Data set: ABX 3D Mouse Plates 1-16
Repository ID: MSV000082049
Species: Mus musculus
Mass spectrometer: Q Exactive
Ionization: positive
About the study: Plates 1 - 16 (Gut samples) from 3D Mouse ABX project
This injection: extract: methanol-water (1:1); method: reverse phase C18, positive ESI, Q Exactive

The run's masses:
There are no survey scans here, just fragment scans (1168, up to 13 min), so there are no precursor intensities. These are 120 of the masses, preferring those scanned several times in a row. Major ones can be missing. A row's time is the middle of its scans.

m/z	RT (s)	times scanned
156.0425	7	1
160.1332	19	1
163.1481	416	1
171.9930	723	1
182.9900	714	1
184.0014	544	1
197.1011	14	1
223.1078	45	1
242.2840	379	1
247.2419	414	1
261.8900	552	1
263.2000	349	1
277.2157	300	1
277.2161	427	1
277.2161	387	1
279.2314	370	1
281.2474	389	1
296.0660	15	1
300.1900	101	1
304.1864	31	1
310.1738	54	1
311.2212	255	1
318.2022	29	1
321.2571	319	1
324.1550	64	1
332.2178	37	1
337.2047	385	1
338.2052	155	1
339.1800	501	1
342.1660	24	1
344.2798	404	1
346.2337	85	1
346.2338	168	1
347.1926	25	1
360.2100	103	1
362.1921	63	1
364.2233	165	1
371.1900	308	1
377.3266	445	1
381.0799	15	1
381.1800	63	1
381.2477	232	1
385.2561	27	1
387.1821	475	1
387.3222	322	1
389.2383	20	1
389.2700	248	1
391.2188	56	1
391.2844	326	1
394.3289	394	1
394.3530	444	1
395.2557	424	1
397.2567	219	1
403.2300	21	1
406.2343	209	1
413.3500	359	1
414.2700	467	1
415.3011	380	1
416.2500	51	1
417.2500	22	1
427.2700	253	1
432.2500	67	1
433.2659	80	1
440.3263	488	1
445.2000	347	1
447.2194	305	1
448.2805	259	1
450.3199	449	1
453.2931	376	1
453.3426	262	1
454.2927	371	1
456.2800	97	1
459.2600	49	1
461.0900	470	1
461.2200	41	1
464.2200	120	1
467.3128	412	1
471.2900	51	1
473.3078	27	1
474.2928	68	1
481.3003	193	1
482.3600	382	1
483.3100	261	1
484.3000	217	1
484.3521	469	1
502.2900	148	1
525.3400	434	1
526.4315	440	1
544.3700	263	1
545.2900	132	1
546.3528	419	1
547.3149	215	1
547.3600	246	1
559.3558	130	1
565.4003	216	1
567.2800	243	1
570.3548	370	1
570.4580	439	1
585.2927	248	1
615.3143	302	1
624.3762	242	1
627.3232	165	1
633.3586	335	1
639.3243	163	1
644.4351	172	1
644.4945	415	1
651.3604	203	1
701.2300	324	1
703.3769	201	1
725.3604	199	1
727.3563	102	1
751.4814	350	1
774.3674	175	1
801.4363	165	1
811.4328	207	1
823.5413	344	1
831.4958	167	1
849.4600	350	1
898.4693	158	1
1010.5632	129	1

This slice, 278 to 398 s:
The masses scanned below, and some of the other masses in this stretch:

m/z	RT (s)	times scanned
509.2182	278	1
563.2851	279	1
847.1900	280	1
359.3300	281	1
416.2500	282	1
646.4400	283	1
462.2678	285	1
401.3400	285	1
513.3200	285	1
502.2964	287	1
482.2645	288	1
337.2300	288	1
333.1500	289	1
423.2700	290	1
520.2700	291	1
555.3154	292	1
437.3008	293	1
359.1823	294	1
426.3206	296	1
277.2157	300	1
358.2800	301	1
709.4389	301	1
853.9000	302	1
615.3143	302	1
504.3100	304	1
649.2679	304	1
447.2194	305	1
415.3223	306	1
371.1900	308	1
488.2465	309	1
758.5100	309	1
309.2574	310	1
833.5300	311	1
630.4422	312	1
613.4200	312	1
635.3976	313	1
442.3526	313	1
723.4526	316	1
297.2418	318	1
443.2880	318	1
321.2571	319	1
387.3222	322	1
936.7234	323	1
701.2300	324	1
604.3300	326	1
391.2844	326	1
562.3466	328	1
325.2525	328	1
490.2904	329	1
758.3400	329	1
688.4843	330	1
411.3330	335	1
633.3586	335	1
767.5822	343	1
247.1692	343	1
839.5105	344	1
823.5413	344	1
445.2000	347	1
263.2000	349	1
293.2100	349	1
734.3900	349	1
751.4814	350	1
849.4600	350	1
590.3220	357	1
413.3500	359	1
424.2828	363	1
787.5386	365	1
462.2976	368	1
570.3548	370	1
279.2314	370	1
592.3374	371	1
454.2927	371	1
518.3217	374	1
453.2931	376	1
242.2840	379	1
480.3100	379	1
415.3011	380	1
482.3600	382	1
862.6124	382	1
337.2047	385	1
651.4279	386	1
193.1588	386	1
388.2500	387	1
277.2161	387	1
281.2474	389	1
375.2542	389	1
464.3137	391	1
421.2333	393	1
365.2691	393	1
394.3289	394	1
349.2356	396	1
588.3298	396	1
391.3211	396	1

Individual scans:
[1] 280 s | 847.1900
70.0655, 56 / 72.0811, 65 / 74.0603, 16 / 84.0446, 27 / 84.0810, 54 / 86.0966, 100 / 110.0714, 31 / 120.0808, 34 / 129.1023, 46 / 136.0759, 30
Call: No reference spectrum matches. No formula scored well. Low-mass fragments fit 136.0759 C8H10NO+, 129.1023 C6H13N2O+, 120.0808 C8H10N+, 110.0714 C5H8N3+, 86.0966 C5H12N+, 84.0810 C5H10N+, 84.0446 C4H6NO+, 74.0603 C3H8NO+, 72.0811 C4H10N+, 70.0655 C4H8N+. Often a marker: 136.0759 (tyrosine immonium), 120.0808 (phenylalanine immonium), 110.0714 (histidine immonium); isomers are possible.

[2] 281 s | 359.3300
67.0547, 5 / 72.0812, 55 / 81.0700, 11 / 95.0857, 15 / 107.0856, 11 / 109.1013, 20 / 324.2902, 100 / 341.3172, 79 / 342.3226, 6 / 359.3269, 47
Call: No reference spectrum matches. No formula scored well. Low-mass fragments fit 109.1013 C8H13+, 107.0856 C8H11+, 95.0857 C7H11+, 81.0700 C6H9+, 72.0812 C4H10N+.

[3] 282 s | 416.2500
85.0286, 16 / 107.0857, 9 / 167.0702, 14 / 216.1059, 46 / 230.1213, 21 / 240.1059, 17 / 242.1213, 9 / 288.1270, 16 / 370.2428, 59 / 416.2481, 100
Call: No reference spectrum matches. No formula scored well. Low-mass fragments fit 107.0857 C8H11+, 85.0286 C4H5O2+.

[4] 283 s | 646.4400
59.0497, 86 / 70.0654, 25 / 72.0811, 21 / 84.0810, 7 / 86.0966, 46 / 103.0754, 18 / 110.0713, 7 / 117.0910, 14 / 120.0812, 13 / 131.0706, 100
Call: Best ion formula, uncertain: C30H64NO13+. This scan alone may not settle the call.
Assigned peaks: 131.0706 C6H11O3+; 117.0910 C6H13O2+; 103.0754 C5H11O2+; 59.0497 C3H7O+

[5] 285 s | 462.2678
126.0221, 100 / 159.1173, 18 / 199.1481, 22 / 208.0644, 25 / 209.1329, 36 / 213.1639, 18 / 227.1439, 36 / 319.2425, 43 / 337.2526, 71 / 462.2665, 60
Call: Best ion formula, uncertain: C26H40NO4S+.
Assigned peaks: 462.2665 C26H40NO4S+ precursor; 337.2526 C24H33O+; 319.2425 C24H31+; 227.1439 C16H19O+; 213.1639 C16H21+; 209.1329 C16H17+; 208.0644 C7H14NO4S+; 199.1481 C15H19+; 159.1173 C12H15+; 126.0221 C2H8NO3S+

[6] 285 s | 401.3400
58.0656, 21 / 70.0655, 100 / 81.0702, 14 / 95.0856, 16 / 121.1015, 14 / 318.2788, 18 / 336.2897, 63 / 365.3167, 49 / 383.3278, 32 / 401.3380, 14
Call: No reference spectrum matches. No formula scored well. Low-mass fragments fit 121.1015 C9H13+, 95.0856 C7H11+, 81.0702 C6H9+, 70.0655 C4H8N+, 58.0656 C3H8N+. Often a marker: 70.0655 (proline immonium); isomers are possible.

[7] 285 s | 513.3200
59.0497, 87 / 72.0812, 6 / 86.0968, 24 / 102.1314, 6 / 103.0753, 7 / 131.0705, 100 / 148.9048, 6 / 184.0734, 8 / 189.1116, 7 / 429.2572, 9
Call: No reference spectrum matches. No formula scored well. Low-mass fragments fit 131.0705 C6H11O3+, 103.0753 C5H11O2+, 86.0968 C5H12N+, 72.0812 C4H10N+, 59.0497 C3H7O+.

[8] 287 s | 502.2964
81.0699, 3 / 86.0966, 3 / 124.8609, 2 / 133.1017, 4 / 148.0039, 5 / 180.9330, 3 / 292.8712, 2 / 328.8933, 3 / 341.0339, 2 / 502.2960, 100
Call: Best ion formula, uncertain: C32H40NO4+. This scan alone may not settle the call.
Assigned peaks: 502.2960 C32H40NO4+ precursor; 133.1017 C10H13+; 86.0966 C5H12N+; 81.0699 C6H9+

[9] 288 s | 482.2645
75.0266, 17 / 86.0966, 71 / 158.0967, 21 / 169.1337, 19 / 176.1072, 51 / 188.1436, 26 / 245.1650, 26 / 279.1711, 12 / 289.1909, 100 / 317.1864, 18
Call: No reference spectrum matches. Formula candidates: C27H36N3O5+ 0.49. Low-mass fragments fit 169.1337 C9H17N2O+, 158.0967 C11H12N+, 86.0966 C5H12N+. Often a marker: 86.0966 (leucine or isoleucine immonium); isomers are possible.

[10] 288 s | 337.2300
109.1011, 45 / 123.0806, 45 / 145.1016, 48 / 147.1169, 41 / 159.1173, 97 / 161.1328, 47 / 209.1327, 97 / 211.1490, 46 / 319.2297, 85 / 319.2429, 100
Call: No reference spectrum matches. No formula scored well. Low-mass fragments fit 161.1328 C12H17+, 159.1173 C12H15+, 147.1169 C11H15+, 145.1016 C11H13+, 123.0806 C8H11O+, 109.1011 C8H13+.

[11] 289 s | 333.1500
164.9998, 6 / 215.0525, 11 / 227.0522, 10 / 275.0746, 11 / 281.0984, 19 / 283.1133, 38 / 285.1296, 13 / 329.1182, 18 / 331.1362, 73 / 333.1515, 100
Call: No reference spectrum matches. No formula scored well.

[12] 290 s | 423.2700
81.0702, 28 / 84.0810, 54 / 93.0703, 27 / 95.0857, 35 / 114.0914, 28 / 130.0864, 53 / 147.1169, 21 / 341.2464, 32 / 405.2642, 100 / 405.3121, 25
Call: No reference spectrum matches. No formula scored well. Low-mass fragments fit 147.1169 C11H15+, 130.0864 C6H12NO2+, 114.0914 C6H12NO+, 95.0857 C7H11+, 93.0703 C7H9+, 84.0810 C5H10N+, 81.0702 C6H9+. Often a marker: 84.0810 (lysine or pipecolate immonium); isomers are possible.

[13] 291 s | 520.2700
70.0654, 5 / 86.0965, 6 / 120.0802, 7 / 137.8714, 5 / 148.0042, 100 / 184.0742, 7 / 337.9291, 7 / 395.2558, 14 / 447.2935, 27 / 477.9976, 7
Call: Best ion formula, uncertain: C26H43NNaO6S+. Likely class: Steroids and steroid derivatives.
Assigned peaks: 395.2558 C24H36NaO3+; 148.0042 C2H7NNaO3S+; 120.0802 C8H10N+; 86.0965 C5H12N+; 70.0654 C4H8N+

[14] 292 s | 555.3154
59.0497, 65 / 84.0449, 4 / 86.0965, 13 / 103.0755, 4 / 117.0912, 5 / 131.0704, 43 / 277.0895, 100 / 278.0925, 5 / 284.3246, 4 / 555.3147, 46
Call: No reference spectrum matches. No formula scored well. Low-mass fragments fit 131.0704 C6H11O3+, 117.0912 C6H13O2+, 86.0965 C5H12N+, 59.0497 C3H7O+.

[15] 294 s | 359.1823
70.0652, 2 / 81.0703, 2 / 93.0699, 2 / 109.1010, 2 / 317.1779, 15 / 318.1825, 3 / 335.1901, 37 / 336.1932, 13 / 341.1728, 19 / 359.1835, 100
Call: Best ion formula, uncertain: C19H28NaO5+.

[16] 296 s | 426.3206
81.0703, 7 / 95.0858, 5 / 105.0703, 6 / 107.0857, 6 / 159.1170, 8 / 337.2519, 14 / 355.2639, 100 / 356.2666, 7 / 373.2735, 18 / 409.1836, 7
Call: Tentatively Muricholic acid, CC(CCC(=O)O)C1CCC2C3C(O)C(O)C4CC(O)CCC4(C)C3CCC12C (C24H40O5, [M+NH4]+). Likely class: Steroids and steroid derivatives.
Ranked candidates for C24H40O5 [M+NH4]+: Muricholic acid, CC(CCC(=O)O)C1CCC2C3C(O)C(O)C4CC(O)CCC4(C)C3CCC12C 0.69; CC(CCC(=O)O)C1CCC2C3C(O)CC4CC(O)CCC4(C)C3C(O)CC12C 0.05; none of these 0.26
Assigned peaks: 373.2735 C24H37O3+ loss of 2 H2O + NH3; 355.2639 C24H35O2+; 337.2519 C24H33O+; 159.1170 C12H15+; 107.0857 C8H11+; 105.0703 C8H9+; 95.0858 C7H11+; 81.0703 C6H9+

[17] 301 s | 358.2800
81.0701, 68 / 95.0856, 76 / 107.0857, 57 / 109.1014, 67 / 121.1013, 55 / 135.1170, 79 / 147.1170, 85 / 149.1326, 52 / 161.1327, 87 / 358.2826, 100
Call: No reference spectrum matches. No formula scored well. Low-mass fragments fit 149.1326 C11H17+, 147.1170 C11H15+, 135.1170 C10H15+, 121.1013 C9H13+, 109.1014 C8H13+, 107.0857 C8H11+, 95.0856 C7H11+, 81.0701 C6H9+.

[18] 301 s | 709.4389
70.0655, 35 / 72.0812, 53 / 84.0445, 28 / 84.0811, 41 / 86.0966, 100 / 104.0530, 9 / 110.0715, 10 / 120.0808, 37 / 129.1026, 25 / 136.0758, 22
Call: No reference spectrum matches. No formula scored well. Low-mass fragments fit 136.0758 C8H10NO+, 129.1026 C6H13N2O+, 120.0808 C8H10N+, 110.0715 C5H8N3+, 86.0966 C5H12N+, 84.0811 C5H10N+, 84.0445 C4H6NO+, 72.0812 C4H10N+, 70.0655 C4H8N+. Often a marker: 136.0758 (tyrosine immonium), 120.0808 (phenylalanine immonium), 86.0966 (leucine or isoleucine immonium); isomers are possible.

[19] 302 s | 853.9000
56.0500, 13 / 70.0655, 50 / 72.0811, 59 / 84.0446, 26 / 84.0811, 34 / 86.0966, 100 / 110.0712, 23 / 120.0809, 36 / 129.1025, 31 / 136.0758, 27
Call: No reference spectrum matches. No formula scored well. Low-mass fragments fit 136.0758 C8H10NO+, 129.1025 C6H13N2O+, 120.0809 C8H10N+, 110.0712 C5H8N3+, 86.0966 C5H12N+, 84.0811 C5H10N+, 84.0446 C4H6NO+, 72.0811 C4H10N+, 70.0655 C4H8N+, 56.0500 C3H6N+. Often a marker: 136.0758 (tyrosine immonium), 120.0809 (phenylalanine immonium), 110.0712 (histidine immonium); isomers are possible.

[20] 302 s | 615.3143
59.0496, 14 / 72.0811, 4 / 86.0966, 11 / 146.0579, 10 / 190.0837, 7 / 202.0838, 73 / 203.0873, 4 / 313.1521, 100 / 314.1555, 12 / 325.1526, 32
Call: Likely Urobilinogen, CCC1=C(C)C(Cc2[nH]c(Cc3[nH]c(CC4NC(=O)C(C)=C4CC)c(C)c3CCC(=O)O)c(CCC(=O)O)c2C)NC1=O (C33H44N4O6, [M+Na]+). Likely class: Tetrapyrroles and derivatives.
Ranked candidates for C33H44N4O6 [M+Na]+: Urobilinogen, CCC1=C(C)C(Cc2[nH]c(Cc3[nH]c(CC4NC(=O)C(C)=C4CC)c(C)c3CCC(=O)O)c(CCC(=O)O)c2C)NC1=O 0.72; CCC1=C(C)C(Cc2[nH]c(Cc3[nH]c(CC4NC(=O)C(CC)=C4C)c(C)c3CCC(=O)O)c(CCC(=O)O)c2C)NC1=O 0.08; none of these 0.20
Assigned peaks: 325.1526 C17H22N2NaO3+; 202.0838 C10H13NNaO2+; 190.0837 C9H13NNaO2+; 146.0579 C7H9NNaO+; 86.0966 C5H12N+; 72.0811 C4H10N+; 59.0496 C3H7O+

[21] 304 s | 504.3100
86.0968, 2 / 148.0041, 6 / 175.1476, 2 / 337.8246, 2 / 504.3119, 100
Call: Ion C27H47NNaO4S+, likely [M+Na]+ of C27H47NO4S; structure open. Likely class: Steroids and steroid derivatives. Another ion of the same compound would help confirm this.
Assigned peaks: 504.3119 C27H47NNaO4S+ precursor; 175.1476 C13H19+; 148.0041 C2H7NNaO3S+; 86.0968 C5H12N+

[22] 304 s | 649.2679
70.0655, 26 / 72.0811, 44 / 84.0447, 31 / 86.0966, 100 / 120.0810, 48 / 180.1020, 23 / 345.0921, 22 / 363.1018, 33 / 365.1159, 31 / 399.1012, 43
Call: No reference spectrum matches. No formula scored well. Low-mass fragments fit 120.0810 C8H10N+, 86.0966 C5H12N+, 84.0447 C4H6NO+, 72.0811 C4H10N+, 70.0655 C4H8N+. Often a marker: 120.0810 (phenylalanine immonium), 86.0966 (leucine or isoleucine immonium), 84.0447 (glutamate or glutamine fragment); isomers are possible.

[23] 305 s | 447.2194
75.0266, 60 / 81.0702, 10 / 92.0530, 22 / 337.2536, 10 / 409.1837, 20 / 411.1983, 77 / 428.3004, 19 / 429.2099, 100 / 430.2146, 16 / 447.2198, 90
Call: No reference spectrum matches. Formula candidates: C25H35O5S+ 0.30. Mass differences fit H2O to 429.2099, 2 H2O to 411.1983. Low-mass fragments fit 81.0702 C6H9+.

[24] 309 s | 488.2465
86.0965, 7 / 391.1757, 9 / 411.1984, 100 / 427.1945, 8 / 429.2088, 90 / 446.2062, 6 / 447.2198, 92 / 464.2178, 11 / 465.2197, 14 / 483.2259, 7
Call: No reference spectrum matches. Formula candidates: C27H38NO5S+ 0.30. Low-mass fragments fit 86.0965 C5H12N+.

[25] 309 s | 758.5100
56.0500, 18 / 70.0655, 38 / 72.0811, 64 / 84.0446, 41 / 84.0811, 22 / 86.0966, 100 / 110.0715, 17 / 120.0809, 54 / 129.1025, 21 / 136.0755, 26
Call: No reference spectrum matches. Formula candidates: C46H68N3O6+ 0.08. Low-mass fragments fit 129.1025 C6H13N2O+, 120.0809 C8H10N+, 110.0715 C5H8N3+, 86.0966 C5H12N+, 84.0811 C5H10N+, 84.0446 C4H6NO+, 72.0811 C4H10N+, 70.0655 C4H8N+, 56.0500 C3H6N+. Often a marker: 120.0809 (phenylalanine immonium), 110.0715 (histidine immonium), 86.0966 (leucine or isoleucine immonium); isomers are possible.

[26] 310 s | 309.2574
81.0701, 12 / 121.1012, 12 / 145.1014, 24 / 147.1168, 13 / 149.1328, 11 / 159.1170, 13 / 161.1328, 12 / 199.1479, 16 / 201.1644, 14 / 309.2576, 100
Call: Ion formula C23H33+; adduct and structure open. This scan alone may not settle the call.
Assigned peaks: 309.2576 C23H33+ precursor; 201.1644 C15H21+; 199.1479 C15H19+; 161.1328 C12H17+; 159.1170 C12H15+; 149.1328 C11H17+; 147.1168 C11H15+; 145.1014 C11H13+; 121.1012 C9H13+; 81.0701 C6H9+

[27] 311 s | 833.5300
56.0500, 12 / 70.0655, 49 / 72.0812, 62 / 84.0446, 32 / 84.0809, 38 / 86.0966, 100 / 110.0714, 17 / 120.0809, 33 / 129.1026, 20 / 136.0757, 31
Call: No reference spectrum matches. No formula scored well. Low-mass fragments fit 136.0757 C8H10NO+, 129.1026 C6H13N2O+, 120.0809 C8H10N+, 110.0714 C5H8N3+, 86.0966 C5H12N+, 84.0809 C5H10N+, 84.0446 C4H6NO+, 72.0812 C4H10N+, 70.0655 C4H8N+, 56.0500 C3H6N+. Often a marker: 136.0757 (tyrosine immonium), 120.0809 (phenylalanine immonium), 110.0714 (histidine immonium); isomers are possible.

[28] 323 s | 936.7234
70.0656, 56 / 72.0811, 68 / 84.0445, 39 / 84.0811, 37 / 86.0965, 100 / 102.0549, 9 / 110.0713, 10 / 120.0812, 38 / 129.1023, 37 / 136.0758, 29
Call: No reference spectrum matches. No formula scored well. Low-mass fragments fit 136.0758 C8H10NO+, 129.1023 C6H13N2O+, 120.0812 C8H10N+, 110.0713 C5H8N3+, 102.0549 C4H8NO2+, 86.0965 C5H12N+, 84.0811 C5H10N+, 84.0445 C4H6NO+, 72.0811 C4H10N+, 70.0656 C4H8N+. Often a marker: 136.0758 (tyrosine immonium), 120.0812 (phenylalanine immonium), 86.0965 (leucine or isoleucine immonium); isomers are possible.

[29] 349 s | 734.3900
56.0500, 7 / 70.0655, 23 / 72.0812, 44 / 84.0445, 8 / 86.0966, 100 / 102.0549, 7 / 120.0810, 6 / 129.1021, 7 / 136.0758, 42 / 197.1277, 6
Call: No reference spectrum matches. No formula scored well. Low-mass fragments fit 136.0758 C8H10NO+, 129.1021 C6H13N2O+, 120.0810 C8H10N+, 102.0549 C4H8NO2+, 86.0966 C5H12N+, 84.0445 C4H6NO+, 72.0812 C4H10N+, 70.0655 C4H8N+, 56.0500 C3H6N+. Often a marker: 136.0758 (tyrosine immonium), 86.0966 (leucine or isoleucine immonium), 70.0655 (proline immonium); isomers are possible.

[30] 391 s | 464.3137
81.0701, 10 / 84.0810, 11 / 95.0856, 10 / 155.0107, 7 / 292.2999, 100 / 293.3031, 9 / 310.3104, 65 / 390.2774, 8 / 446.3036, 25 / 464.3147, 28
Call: Ion C23H47NO6P+, likely [M+H]+ of C23H46NO6P; structure open. Likely class: Glycerophospholipids.
Ranked candidates for C23H46NO6P [M+H]+: CCCCCC=CCC=CCCCCCCCCNCCOP(=O)(O)OCC(O)CO (in silico) 0.13; none of these 0.87
Assigned peaks: 464.3147 C23H47NO6P+ precursor; 446.3036 C23H45NO5P+ loss of H2O; 390.2774 C20H41NO4P+ loss of C3H6O2; 310.3104 C20H40NO+; 292.2999 C20H38N+; 155.0107 C3H8O5P+; 95.0856 C7H11+; 84.0810 C5H10N+; 81.0701 C6H9+

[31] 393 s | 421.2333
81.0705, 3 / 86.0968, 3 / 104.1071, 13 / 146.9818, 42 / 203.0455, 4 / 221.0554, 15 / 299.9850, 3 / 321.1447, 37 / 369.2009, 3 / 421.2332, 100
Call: Ion C18H39NaO7P+, likely [M+Na]+ of C18H39O7P; structure open. Likely class: Organic phosphoric acids and derivatives.
Ranked candidates for C18H39O7P [M+Na]+: Tri(butoxyethyl)phosphate, CCCCOCCOP(=O)(OCCOCCCC)OCCOCCCC 0.17; none of these 0.83
Assigned peaks: 421.2332 C18H39NaO7P+ precursor; 321.1447 C12H27NaO6P+; 221.0554 C6H15NaO5P+; 203.0455 C6H13NaO4P+; 146.9818 C2H5NaO4P+; 81.0705 C6H9+

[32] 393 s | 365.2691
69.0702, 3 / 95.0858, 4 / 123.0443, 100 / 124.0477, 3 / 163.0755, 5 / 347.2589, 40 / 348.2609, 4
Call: Ion formula C22H37O4+; adduct and structure open.
Assigned peaks: 347.2589 C22H35O3+ loss of H2O; 163.0755 C10H11O2+; 123.0443 C7H7O2+

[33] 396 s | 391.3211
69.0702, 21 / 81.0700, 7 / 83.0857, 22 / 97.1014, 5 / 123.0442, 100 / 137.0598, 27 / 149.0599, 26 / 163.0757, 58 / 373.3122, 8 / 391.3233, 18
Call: Ion formula C25H43O3+; adduct and structure open. Likely class: Fatty Acyls.
Ranked candidates for C25H42O3 [M+H]+: 1-(3,5-dihydroxyphenyl)nonadecan-2-one, CCCCCCCCCCCCCCCCCC(=O)Cc1cc(O)cc(O)c1 0.10; OCCCCCCCCCCC=CCCCCCCCc1cc(O)cc(O)c1 (in silico) 0.03; none of these 0.87
Assigned peaks: 391.3233 C25H43O3+ precursor; 163.0757 C10H11O2+; 149.0599 C9H9O2+; 137.0598 C8H9O2+; 123.0442 C7H7O2+; 97.1014 C7H13+; 83.0857 C6H11+; 81.0700 C6H9+; 69.0702 C5H9+

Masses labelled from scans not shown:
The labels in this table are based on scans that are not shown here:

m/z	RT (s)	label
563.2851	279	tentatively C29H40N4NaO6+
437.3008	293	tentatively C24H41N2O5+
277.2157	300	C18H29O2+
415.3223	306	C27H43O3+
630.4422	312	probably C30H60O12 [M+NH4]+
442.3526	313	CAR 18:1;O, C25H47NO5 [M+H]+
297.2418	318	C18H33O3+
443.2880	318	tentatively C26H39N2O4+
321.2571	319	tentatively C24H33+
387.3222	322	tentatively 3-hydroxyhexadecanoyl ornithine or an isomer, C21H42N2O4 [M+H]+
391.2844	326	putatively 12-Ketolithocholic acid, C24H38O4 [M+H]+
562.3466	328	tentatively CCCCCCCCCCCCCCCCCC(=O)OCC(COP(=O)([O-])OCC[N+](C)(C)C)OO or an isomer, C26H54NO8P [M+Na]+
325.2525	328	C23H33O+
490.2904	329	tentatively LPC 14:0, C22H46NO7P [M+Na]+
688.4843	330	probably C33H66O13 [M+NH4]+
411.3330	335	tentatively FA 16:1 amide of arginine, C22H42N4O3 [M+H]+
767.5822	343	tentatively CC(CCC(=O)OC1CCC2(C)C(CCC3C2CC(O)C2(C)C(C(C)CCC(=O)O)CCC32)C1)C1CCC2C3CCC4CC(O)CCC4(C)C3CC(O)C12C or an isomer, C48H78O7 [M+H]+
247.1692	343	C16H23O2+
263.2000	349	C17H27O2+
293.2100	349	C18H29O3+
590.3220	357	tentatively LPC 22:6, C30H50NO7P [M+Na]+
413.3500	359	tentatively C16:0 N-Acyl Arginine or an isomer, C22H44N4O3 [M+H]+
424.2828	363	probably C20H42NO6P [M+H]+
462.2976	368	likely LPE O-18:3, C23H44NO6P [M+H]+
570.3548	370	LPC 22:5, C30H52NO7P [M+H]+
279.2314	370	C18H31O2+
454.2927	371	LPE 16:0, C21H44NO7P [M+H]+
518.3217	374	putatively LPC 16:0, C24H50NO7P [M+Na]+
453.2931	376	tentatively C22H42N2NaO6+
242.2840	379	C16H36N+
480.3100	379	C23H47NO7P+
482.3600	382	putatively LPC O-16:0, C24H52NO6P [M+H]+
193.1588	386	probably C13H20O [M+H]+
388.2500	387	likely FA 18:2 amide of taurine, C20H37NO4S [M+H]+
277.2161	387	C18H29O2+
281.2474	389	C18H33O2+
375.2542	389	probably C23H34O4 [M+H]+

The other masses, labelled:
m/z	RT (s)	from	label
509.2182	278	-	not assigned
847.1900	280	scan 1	not assigned
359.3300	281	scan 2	not assigned
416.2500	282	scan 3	not assigned
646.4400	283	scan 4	tentatively C30H64NO13+
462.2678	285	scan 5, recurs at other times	tentatively C26H40NO4S+ (perhaps background, or a peak's tail)
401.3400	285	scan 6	not assigned
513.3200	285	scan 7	not assigned
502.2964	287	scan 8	tentatively C32H40NO4+
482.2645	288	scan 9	not assigned
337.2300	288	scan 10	not assigned
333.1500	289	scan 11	not assigned
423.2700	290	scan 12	not assigned
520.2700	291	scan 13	tentatively C26H43NNaO6S+
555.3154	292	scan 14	not assigned
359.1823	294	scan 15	tentatively C19H28NaO5+
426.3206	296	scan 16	tentatively Muricholic acid, C24H40O5 [M+NH4]+
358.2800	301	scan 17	not assigned
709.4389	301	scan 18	not assigned
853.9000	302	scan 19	not assigned
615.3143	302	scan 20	likely Urobilinogen, C33H44N4O6 [M+Na]+
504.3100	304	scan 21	probably C27H47NO4S [M+Na]+
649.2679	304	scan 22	not assigned
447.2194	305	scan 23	not assigned
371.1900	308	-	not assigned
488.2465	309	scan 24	not assigned
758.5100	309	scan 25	not assigned
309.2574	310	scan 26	probably C23H33+
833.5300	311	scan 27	not assigned
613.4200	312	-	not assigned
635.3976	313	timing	probably [M+Na]+ of the molecule that gives 630.4422 (C30H60O12)
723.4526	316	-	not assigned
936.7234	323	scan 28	not assigned
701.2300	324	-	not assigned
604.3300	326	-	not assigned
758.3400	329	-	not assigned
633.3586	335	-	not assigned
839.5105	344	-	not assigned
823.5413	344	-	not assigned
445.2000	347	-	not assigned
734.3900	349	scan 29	not assigned
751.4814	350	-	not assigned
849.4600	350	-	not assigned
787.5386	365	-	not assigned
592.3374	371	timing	probably [M+Na]+ of the molecule that gives 570.3548 (LPC 22:5)
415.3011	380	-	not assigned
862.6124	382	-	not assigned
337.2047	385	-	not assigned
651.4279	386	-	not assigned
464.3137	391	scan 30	probably C23H46NO6P [M+H]+
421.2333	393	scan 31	probably C18H39O7P [M+Na]+
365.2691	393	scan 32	C22H37O4+
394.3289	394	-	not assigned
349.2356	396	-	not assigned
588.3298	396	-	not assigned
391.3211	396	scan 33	C25H43O3+

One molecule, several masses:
- At 312 s, 2 masses probably come from one molecule, C30H60O12: 630.4422 [M+NH4]+ and 635.3976 [M+Na]+.
- At 370 s, 2 masses probably come from one molecule, LPC 22:5 (C30H52NO7P): 570.3548 [M+H]+ and 592.3374 [M+Na]+.